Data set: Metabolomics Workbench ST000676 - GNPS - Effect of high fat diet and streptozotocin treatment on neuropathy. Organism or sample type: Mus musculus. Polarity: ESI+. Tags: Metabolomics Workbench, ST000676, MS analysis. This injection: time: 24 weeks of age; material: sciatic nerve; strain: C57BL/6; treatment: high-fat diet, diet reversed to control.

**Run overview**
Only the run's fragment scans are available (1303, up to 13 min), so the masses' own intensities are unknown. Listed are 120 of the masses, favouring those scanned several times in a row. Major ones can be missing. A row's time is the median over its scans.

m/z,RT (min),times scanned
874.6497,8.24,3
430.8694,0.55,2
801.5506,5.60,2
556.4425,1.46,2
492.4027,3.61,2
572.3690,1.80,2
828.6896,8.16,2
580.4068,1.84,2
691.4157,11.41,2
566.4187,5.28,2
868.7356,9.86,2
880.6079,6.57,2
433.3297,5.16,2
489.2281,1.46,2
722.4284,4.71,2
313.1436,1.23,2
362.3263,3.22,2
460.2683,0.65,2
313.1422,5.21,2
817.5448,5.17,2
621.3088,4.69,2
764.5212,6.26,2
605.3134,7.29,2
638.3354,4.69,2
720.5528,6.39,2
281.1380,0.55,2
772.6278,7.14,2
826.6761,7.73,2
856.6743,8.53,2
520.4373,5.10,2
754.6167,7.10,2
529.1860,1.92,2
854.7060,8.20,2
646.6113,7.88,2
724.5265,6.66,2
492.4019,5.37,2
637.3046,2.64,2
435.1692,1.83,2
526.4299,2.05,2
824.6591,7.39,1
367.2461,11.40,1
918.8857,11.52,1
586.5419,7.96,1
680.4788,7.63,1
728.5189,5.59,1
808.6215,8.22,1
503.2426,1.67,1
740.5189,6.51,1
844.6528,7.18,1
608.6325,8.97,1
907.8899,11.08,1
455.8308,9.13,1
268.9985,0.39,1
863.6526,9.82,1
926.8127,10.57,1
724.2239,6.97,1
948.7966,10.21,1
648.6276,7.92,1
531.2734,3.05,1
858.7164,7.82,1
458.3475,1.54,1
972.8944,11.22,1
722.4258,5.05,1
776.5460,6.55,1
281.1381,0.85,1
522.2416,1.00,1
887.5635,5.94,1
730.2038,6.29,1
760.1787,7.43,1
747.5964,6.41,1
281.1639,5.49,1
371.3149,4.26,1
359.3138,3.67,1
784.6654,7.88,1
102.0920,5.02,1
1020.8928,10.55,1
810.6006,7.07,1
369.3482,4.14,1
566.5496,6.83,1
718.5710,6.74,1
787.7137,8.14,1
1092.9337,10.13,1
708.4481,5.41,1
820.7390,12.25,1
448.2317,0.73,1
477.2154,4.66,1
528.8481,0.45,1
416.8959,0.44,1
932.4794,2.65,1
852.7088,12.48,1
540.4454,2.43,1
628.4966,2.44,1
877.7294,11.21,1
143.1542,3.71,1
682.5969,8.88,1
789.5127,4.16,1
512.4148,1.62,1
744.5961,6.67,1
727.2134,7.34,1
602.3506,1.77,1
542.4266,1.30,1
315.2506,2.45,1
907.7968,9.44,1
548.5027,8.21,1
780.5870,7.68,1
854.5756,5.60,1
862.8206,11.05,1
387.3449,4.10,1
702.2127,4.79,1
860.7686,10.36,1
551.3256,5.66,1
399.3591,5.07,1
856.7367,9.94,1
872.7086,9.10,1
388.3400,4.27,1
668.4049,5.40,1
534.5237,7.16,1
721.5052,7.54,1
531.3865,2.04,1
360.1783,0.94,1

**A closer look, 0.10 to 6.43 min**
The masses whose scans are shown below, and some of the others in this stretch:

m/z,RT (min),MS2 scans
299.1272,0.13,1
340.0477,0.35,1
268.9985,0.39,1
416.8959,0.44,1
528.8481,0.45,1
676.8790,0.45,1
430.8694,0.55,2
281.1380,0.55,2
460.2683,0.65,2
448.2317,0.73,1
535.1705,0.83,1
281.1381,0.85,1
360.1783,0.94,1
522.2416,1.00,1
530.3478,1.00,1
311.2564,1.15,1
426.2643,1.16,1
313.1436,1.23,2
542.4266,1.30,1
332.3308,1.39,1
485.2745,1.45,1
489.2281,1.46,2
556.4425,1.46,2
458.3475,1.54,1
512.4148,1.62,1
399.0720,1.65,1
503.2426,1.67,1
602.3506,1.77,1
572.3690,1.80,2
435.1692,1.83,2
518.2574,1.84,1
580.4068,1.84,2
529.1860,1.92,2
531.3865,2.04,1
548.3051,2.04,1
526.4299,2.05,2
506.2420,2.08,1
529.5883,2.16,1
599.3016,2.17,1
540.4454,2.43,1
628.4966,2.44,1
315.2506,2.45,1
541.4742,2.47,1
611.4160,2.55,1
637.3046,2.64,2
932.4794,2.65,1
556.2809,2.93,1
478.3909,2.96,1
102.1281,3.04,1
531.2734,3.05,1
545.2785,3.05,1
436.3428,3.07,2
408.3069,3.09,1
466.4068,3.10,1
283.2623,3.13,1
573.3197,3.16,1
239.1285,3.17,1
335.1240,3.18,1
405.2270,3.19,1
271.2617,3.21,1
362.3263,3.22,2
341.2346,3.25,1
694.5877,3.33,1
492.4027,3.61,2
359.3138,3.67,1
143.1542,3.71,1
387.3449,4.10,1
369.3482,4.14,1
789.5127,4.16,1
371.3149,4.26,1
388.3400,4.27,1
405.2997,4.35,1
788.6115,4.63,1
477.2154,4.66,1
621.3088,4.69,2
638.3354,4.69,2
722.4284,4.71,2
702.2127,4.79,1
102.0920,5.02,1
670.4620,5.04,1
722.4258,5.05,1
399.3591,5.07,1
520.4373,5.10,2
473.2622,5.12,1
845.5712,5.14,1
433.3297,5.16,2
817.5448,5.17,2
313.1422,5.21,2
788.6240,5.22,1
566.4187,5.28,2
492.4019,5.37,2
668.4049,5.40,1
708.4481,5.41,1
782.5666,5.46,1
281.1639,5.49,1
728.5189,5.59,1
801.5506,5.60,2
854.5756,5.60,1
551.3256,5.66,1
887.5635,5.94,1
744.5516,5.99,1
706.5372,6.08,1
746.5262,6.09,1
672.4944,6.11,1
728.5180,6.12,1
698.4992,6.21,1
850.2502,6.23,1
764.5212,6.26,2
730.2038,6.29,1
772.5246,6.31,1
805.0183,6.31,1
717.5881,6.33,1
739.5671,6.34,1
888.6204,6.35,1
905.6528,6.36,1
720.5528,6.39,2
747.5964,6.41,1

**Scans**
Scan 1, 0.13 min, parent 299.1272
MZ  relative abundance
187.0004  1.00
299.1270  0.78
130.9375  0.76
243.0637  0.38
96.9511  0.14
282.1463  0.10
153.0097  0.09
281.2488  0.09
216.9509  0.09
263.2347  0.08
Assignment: Ion C12H28O2PS2+, likely [M+H]+ of C12H27O2PS2; structure open. This scan alone may not settle the call.
Candidates for C12H27O2PS2 [M+H]+, with the chance of each: 1-bis(butylsulfanyl)phosphoryloxybutane, CCCCOP(=O)(SCCCC)SCCCC 0.14; CC(C)COP(=O)(SCC(C)C)SCC(C)C 0.10; 2-bis(butan-2-ylsulfanyl)phosphoryloxybutane, CCC(C)OP(=O)(SC(C)CC)SC(C)CC 0.03; something else 0.73
Fragment ions: 96.9511 = H2O2PS+; 130.9375 = H4O2PS2+; 187.0004 = C4H12O2PS2+; 243.0637 = C8H20O2PS2+; 299.1270 = C12H28O2PS2+ precursor

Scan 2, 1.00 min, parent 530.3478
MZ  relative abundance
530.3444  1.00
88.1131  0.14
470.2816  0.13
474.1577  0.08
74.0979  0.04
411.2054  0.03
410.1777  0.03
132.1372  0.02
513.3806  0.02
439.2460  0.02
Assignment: Tentative composition C29H49NNaO6+. This scan alone may not settle the call.

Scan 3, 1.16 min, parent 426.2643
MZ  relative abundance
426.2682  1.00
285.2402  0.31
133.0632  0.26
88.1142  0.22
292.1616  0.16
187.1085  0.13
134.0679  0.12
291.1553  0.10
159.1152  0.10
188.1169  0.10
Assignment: No confident match or formula.

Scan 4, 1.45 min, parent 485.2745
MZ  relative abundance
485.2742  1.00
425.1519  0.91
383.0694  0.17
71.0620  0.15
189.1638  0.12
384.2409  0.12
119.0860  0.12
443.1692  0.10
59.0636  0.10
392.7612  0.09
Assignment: Low-mass fragments fit 119.0860 C9H11+.

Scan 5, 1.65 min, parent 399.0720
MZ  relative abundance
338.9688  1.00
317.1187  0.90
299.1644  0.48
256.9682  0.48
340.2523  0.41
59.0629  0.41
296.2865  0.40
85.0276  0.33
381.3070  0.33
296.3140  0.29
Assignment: Low-mass fragments fit 85.0276 C4H5O2+.

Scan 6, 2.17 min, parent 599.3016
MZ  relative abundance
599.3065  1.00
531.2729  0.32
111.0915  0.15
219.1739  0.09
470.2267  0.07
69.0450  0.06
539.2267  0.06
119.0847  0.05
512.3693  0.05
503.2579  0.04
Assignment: Low-mass fragments fit 119.0847 C9H11+, 111.0915 C6H11N2+, 69.0450 C3H5N2+.

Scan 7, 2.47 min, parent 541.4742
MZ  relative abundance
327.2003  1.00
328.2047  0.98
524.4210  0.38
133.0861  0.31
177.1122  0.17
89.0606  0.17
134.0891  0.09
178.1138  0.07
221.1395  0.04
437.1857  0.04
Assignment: Low-mass fragments fit 133.0861 C6H13O3+, 89.0606 C4H9O2+. Commonly read as 133.0861 (polyethylene glycol unit), 89.0606 (polyethylene glycol unit), though other structures fit.

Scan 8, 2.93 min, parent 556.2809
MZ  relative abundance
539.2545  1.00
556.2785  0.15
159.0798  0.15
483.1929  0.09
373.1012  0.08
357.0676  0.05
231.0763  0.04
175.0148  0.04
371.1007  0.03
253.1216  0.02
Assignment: Formula candidates: C24H43N3NaO10+, score 0.80; C30H42N3O5S+, score 0.20. The first would be C24H43N3O10 as [M+Na]+. Under C24H43N3NaO10+: assigned product ions: 539.2545 C24H40N2NaO10+, 483.1929 C20H32N2NaO10+, 159.0798 C11H11O+. Losses from the precursor: NH3 to 539.2545.

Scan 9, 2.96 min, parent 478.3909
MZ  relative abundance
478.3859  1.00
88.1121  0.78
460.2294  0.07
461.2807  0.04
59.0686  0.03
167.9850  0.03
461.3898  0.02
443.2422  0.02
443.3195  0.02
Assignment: Tentative composition C29H52NO4+. This scan alone may not settle the call.
Fragment ions: 88.1121 = C5H14N+; 478.3859 = C29H52NO4+ precursor

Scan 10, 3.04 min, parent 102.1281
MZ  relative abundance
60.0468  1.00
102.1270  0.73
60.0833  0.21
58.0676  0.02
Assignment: Tentative composition C6H16N+.

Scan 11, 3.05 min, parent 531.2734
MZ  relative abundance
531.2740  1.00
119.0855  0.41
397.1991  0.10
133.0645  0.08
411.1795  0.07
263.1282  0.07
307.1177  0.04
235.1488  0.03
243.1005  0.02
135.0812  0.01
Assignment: Formula candidates: C33H39O6+, score 0.31. Low-mass fragments fit 119.0855 C9H11+.

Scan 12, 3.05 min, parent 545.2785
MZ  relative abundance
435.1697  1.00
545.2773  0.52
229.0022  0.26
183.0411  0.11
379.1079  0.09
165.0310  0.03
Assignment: Formula candidates: C27H47O7P2+, score 0.60. The first would be C27H46O7P2 as [M+H]+. Under C27H47O7P2+: peaks explained: 435.1697 C19H33O7P2+, 379.1079 C15H25O7P2+, 229.0022 C5H11O6P2+.

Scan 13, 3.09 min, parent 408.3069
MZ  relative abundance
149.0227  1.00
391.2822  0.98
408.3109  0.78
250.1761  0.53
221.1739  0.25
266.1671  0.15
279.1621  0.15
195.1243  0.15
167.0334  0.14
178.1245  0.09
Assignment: Ion C24H42NO4+, likely [M+NH4]+ of C24H38O4; structure open.
Fragment ions: 149.0227 = C8H5O3+; 167.0334 = C8H7O4+; 195.1243 = C11H17NO2+•; 221.1739 = C11H25O4+; 391.2822 = C24H39O4+; 408.3109 = C24H42NO4+ precursor

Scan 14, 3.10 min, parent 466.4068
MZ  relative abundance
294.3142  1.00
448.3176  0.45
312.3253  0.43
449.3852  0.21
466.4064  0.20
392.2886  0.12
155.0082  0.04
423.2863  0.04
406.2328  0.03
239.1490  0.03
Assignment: Tentative composition C25H56NO6+.

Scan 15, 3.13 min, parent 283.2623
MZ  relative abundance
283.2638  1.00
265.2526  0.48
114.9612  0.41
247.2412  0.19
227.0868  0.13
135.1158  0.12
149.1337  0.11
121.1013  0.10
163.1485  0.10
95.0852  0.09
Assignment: Ion formula C18H35O2+; adduct and structure open.

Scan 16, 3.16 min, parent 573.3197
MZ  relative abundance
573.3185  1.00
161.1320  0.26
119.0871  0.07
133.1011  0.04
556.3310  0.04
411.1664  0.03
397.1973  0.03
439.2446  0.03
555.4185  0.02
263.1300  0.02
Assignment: Low-mass fragments fit 161.1320 C12H17+, 133.1011 C10H13+.

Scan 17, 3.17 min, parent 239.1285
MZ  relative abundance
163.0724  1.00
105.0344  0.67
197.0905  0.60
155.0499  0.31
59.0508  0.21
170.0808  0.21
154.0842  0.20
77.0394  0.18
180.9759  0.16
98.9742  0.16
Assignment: Tentative composition C13H19O4+. This scan alone may not settle the call.

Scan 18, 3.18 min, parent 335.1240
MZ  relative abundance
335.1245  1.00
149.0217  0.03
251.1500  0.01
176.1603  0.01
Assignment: [M+Na]+ of C19H20O4; probably Benzyl butyl phthalate, CCCCOC(=O)c1ccccc1C(=O)OCc1ccccc1 or a near isomer. Another ion of the same compound would help confirm this.
Fragment ions: 149.0217 = C6H6NaO3+; 335.1245 = C19H20NaO4+ precursor

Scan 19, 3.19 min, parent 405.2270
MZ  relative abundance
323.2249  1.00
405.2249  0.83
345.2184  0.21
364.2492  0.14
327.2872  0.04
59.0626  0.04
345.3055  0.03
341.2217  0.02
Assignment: Formula candidates: C24H29N4O2+, score 0.18.

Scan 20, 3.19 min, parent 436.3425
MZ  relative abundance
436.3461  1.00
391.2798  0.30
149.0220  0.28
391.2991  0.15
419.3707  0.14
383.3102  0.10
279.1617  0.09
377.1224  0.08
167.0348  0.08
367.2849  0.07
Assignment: Unknown.

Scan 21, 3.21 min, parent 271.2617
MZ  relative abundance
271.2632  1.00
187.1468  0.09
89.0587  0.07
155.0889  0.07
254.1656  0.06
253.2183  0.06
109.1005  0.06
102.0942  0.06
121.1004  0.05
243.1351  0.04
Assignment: Tentative composition C17H35O2+. This scan alone may not settle the call.

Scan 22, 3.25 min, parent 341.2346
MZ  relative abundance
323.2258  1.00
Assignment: Reads as calcium adduct ion (CaC18H37O3+).

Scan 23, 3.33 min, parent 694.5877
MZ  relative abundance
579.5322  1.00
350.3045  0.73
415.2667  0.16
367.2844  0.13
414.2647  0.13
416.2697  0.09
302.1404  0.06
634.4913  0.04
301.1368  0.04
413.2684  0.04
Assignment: Formula candidates: C42H81NO4P+, score 0.28.

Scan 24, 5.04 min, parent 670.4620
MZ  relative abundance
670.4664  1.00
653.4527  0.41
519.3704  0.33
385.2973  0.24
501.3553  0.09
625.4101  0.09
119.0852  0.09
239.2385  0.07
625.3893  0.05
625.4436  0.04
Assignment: Losses from the precursor: CH3NO to 625.4436. Low-mass fragments fit 119.0852 C9H11+.

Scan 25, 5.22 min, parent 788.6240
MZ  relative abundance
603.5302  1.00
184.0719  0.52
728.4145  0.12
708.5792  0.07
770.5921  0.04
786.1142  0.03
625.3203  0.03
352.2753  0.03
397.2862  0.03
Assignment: Tentative composition C43H87N3O7P+.

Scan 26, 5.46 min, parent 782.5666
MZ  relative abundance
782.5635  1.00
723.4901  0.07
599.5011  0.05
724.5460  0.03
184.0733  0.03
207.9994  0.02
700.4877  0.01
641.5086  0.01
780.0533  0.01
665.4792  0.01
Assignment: Tentative composition C44H81NO8P+.
Fragment ions: 184.0733 = C5H15NO4P+; 207.9994 = C5H7NO6P+; 599.5011 = C39H67O4+; 665.4792 = C38H68NO6P+•; 700.4877 = C38H71NO8P+; 782.5635 = C44H81NO8P+ precursor

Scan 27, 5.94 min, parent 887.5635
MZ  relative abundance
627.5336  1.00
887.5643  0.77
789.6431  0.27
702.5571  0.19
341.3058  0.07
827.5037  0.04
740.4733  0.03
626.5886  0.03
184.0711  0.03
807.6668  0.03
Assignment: A weak lead: PI 38:4, C47H83O13P, [M+H]+.
Fragment ions: 341.3058 = C21H41O3+; 627.5336 = C41H71O4+; 827.5037 = C44H76O12P+; 887.5643 = C47H84O13P+ precursor

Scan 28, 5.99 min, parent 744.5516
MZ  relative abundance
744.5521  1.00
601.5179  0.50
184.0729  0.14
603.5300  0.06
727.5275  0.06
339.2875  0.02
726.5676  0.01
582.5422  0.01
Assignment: Tentative composition C41H79NO8P+.
Fragment ions: 184.0729 = C5H15NO4P+; 339.2875 = C21H39O3+; 601.5179 = C39H69O4+; 603.5300 = C39H71O4+; 727.5275 = C41H76O8P+; 744.5521 = C41H79NO8P+ precursor

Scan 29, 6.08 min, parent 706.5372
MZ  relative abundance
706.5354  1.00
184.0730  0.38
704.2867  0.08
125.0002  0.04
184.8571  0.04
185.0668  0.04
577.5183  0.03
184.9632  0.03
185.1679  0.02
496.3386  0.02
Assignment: Lipid: PC 30:0 (C38H76NO8P, [M+H]+).
Fragment ions: 125.0002 = C2H6O4P+; 184.0730 = C5H15NO4P+; 496.3386 = C24H51NO7P+; 577.5183 = C37H69O4+; 706.5354 = C38H77NO8P+ precursor

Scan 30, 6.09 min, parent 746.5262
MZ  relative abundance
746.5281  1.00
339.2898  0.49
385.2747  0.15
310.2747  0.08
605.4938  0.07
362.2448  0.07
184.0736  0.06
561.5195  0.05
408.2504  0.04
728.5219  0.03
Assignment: Ion C40H77NO9P+, likely [M+H]+ of C40H76NO9P; structure open. This scan alone may not settle the call.
Fragment ions: 184.0736 = C5H15NO4P+; 310.2747 = C19H36NO2+; 339.2898 = C21H39O3+; 362.2448 = C18H37NO4P+; 385.2747 = C25H37O3+; 728.5219 = C40H75NO8P+; 746.5281 = C40H77NO9P+ precursor

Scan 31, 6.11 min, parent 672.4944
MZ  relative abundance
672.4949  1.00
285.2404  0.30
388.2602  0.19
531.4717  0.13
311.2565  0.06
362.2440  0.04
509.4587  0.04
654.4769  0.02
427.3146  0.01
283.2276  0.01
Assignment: A weak lead: PE O-32:3, C37H70NO7P, [M+H]+.
Fragment ions: 283.2276 = C17H31O3+; 285.2404 = C17H33O3+; 311.2565 = C19H35O3+; 362.2440 = C18H37NO4P+; 388.2602 = C20H39NO4P+; 672.4949 = C37H71NO7P+ precursor

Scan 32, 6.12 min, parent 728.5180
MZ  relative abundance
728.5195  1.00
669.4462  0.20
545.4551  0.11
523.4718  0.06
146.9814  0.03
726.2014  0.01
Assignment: Appears at about the same time as scan 29, and the two masses fit one molecule, C38H76NO8P, as [M+H]+ there and [M+Na]+ here. That would make the ion C38H76NNaO8P+.
Fragment ions: 146.9814 = C2H5NaO4P+; 669.4462 = C35H67NaO8P+; 728.5195 = C38H76NNaO8P+ precursor

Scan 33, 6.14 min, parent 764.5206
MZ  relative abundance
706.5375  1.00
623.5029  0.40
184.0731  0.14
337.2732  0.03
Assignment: Tentative composition C43H75NO8P+.

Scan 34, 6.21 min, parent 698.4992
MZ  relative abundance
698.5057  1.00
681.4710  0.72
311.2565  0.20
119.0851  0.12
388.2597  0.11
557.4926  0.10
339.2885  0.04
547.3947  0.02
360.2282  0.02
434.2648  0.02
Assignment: Formula candidates: C42H68NO7+, score 0.49. Losses from the precursor: NH3 to 681.4710. Low-mass fragments fit 119.0851 C9H11+.

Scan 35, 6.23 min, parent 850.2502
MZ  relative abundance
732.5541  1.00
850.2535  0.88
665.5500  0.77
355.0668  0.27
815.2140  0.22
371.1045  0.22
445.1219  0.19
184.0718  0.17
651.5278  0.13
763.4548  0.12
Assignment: Likely siloxane background ion. This scan alone may not settle the call.

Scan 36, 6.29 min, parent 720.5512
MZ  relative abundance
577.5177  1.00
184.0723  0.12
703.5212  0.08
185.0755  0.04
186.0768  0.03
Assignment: [M+NH4]+ of C39H75O8P; a weak lead is 1-palmitoyl-2-oleoyl-glycero-3-phosphoethanol, CCCCCCCCC=CCCCCCCCC(=O)OC(COC(=O)CCCCCCCCCCCCCCC)COP(=O)(O)OCC or something close to it.
Fragment ions: 184.0723 = C5H15NO4P+; 577.5177 = C37H69O4+

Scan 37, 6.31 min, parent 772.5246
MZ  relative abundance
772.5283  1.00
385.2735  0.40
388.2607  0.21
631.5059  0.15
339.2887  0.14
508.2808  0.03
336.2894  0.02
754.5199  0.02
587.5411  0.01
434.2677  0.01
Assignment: Likely the lipid PE O-40:9 (C45H74NO7P, [M+H]+).
Fragment ions: 336.2894 = C21H38NO2+; 339.2887 = C21H39O3+; 508.2808 = C27H43NO6P+; 754.5199 = C45H73NO6P+; 772.5283 = C45H75NO7P+ precursor

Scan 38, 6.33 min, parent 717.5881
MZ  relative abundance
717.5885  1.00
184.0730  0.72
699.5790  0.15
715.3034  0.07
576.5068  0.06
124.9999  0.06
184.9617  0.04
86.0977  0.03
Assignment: sphingomyelin; SM 35:1;O2; C40H81N2O6P; [M+H]+. Sum composition; the individual chains are not resolved.
Fragment ions: 124.9999 = C2H6O4P+; 184.0730 = C5H15NO4P+; 699.5790 = C40H80N2O5P+; 717.5885 = C40H82N2O6P+ precursor

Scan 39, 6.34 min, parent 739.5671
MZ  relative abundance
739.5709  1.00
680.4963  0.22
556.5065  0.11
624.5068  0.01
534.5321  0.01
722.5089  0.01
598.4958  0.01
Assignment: Comes out with scan 38, and together they fit one molecule, C40H81N2O6P, as [M+H]+ there and [M+Na]+ here. The ion is then C40H81N2NaO6P+.
Fragment ions: 680.4963 = C37H72NNaO6P+; 739.5709 = C40H81N2NaO6P+ precursor

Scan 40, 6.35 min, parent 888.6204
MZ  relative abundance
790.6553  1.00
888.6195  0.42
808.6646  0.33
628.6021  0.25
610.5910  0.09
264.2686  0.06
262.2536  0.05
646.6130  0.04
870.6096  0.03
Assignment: A weak lead: SHexCer 42:3;O2, C48H89NO11S, [M+H]+.
Fragment ions: 262.2536 = C18H32N+; 264.2686 = C18H34N+; 790.6553 = C48H88NO7+; 808.6646 = C48H90NO8+; 888.6195 = C48H90NO11S+ precursor

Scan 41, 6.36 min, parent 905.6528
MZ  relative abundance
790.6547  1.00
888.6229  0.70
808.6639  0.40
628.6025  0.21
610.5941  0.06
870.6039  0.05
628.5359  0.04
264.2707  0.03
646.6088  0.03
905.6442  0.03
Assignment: Elutes with scan 40, and the two masses fit one molecule, C48H89NO11S, as [M+H]+ there and [M+NH4]+ here. A weak lead: SHexCer 42:3;O2, C48H89NO11S, [M+NH4]+.
Fragment ions: 628.5359 = C37H74NO4S+; 790.6547 = C45H92NO7S+; 808.6639 = C48H90NO8+; 888.6229 = C48H90NO11S+; 905.6442 = C48H93N2O11S+ precursor

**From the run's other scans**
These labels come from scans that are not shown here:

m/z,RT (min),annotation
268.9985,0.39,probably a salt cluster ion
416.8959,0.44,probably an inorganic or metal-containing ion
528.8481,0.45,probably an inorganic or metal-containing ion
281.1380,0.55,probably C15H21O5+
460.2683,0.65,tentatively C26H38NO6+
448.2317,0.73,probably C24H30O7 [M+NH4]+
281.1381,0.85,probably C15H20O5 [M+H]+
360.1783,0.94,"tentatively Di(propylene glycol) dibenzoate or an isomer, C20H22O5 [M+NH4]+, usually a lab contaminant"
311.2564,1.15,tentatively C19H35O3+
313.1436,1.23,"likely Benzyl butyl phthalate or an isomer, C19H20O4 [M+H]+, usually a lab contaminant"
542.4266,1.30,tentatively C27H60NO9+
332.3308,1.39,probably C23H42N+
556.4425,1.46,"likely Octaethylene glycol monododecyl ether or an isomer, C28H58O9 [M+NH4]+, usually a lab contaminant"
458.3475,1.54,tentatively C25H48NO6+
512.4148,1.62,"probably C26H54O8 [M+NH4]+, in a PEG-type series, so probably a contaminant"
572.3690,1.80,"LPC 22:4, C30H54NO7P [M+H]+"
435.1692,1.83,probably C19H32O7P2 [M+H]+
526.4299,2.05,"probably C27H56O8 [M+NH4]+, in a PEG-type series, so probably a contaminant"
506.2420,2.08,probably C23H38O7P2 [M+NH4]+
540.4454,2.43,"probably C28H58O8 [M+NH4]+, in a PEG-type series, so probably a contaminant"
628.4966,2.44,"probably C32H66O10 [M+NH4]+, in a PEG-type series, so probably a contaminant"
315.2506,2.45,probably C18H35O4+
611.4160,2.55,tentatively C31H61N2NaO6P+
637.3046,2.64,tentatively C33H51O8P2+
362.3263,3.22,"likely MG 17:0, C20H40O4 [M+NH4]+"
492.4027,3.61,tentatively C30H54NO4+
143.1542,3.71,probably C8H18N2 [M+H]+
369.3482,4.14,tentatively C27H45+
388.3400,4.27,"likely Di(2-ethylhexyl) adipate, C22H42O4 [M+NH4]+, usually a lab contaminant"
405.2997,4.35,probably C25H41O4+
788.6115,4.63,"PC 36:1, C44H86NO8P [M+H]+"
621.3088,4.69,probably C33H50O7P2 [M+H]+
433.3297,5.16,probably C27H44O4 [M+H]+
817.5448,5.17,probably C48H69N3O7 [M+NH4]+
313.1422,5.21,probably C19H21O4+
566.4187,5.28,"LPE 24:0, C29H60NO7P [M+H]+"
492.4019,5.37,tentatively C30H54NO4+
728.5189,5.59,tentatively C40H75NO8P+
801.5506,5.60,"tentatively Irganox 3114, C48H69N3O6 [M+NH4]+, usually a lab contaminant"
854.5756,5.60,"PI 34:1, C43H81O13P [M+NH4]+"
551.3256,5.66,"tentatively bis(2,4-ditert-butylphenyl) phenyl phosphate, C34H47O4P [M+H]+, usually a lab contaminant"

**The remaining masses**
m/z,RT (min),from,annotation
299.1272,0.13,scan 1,probably C12H27O2PS2 [M+H]+
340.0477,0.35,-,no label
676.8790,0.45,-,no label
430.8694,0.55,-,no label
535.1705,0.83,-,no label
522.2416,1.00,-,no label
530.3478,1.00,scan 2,tentatively C29H49NNaO6+
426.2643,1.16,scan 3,no label
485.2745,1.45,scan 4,no label
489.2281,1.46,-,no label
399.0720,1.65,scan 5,no label
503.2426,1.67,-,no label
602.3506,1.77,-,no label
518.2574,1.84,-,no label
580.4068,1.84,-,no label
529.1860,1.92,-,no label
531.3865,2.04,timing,"probably [M+Na]+ of the molecule that gives 526.4299 (C27H56O8), in a PEG-type series, so probably a contaminant"
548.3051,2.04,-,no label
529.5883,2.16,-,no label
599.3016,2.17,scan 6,no label
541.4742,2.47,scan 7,no label
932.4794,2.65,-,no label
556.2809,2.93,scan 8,no label
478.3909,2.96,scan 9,tentatively C29H52NO4+
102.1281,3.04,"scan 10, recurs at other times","tentatively C6H16N+ (perhaps background, or a peak's tail)"
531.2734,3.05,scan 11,no label
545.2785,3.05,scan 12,no label
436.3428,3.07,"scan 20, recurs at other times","no label (perhaps background, or a peak's tail)"
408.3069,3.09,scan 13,probably C24H38O4 [M+NH4]+
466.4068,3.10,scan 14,tentatively C25H56NO6+
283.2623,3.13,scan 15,probably C18H35O2+
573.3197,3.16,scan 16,no label
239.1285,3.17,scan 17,tentatively C13H19O4+
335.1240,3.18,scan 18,"likely Benzyl butyl phthalate or an isomer, C19H20O4 [M+Na]+, usually a lab contaminant"
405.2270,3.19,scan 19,no label
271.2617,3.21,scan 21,tentatively C17H35O2+
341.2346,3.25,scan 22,probably a calcium adduct ion
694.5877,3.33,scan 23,no label
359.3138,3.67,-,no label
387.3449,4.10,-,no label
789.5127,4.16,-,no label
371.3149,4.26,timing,"probably [M+H]+ of the molecule that gives 388.3400 (likely Di(2-ethylhexyl) adipate), usually a lab contaminant"
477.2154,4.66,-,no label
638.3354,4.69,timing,probably [M+NH4]+ of the molecule that gives 621.3088 (C33H50O7P2)
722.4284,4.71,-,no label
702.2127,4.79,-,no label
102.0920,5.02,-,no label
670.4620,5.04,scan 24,no label
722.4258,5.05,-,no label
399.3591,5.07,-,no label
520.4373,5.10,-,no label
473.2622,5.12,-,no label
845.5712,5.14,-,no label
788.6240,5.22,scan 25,tentatively C43H87N3O7P+
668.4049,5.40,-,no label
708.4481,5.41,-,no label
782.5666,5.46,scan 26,tentatively C44H81NO8P+
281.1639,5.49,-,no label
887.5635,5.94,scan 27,"tentatively PI 38:4, C47H83O13P [M+H]+"
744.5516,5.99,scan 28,tentatively C41H79NO8P+
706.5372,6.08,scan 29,"PC 30:0, C38H76NO8P [M+H]+"
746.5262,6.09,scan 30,probably C40H76NO9P [M+H]+
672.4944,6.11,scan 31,"tentatively PE O-32:3, C37H70NO7P [M+H]+"
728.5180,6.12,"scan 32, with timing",probably [M+Na]+ of the molecule that gives 706.5372 (PC 30:0)
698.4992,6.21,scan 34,no label
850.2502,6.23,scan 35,probably a siloxane background ion
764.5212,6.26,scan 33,tentatively C43H75NO8P+
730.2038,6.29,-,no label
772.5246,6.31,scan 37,"likely PE O-40:9, C45H74NO7P [M+H]+"
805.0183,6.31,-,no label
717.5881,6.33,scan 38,"SM 35:1;O2, C40H81N2O6P [M+H]+"
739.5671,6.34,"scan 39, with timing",probably [M+Na]+ of the molecule that gives 717.5881 (SM 35:1;O2)
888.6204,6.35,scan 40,"tentatively SHexCer 42:3;O2, C48H89NO11S [M+H]+"
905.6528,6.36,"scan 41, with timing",probably [M+NH4]+ of the molecule that gives 888.6204 (tentatively SHexCer 42:3;O2)
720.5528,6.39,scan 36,"tentatively 1-palmitoyl-2-oleoyl-glycero-3-phosphoethanol or an isomer, C39H75O8P [M+NH4]+"
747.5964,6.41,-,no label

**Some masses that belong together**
- At 2.05 min, 2 masses probably come from one molecule, C27H56O8, in a PEG-type series, so probably a contaminant: 526.4299 [M+NH4]+ and 531.3865 [M+Na]+.
- At 4.27 min, 2 masses probably come from one molecule, likely Di(2-ethylhexyl) adipate (C22H42O4), usually a lab contaminant: 388.3400 [M+NH4]+ and 371.3149 [M+H]+.
- At 4.69 min, 2 masses probably come from one molecule, C33H50O7P2: 621.3088 [M+H]+ and 638.3354 [M+NH4]+.
- At 6.08 min, 2 masses probably come from one molecule, PC 30:0 (C38H76NO8P): 706.5372 [M+H]+ and 728.5180 [M+Na]+.
- At 6.33 min, 2 masses probably come from one molecule, SM 35:1;O2 (C40H81N2O6P): 717.5881 [M+H]+ and 739.5671 [M+Na]+.
- At 6.35 min, 2 masses probably come from one molecule, tentatively SHexCer 42:3;O2 (C48H89NO11S): 888.6204 [M+H]+ and 905.6528 [M+NH4]+.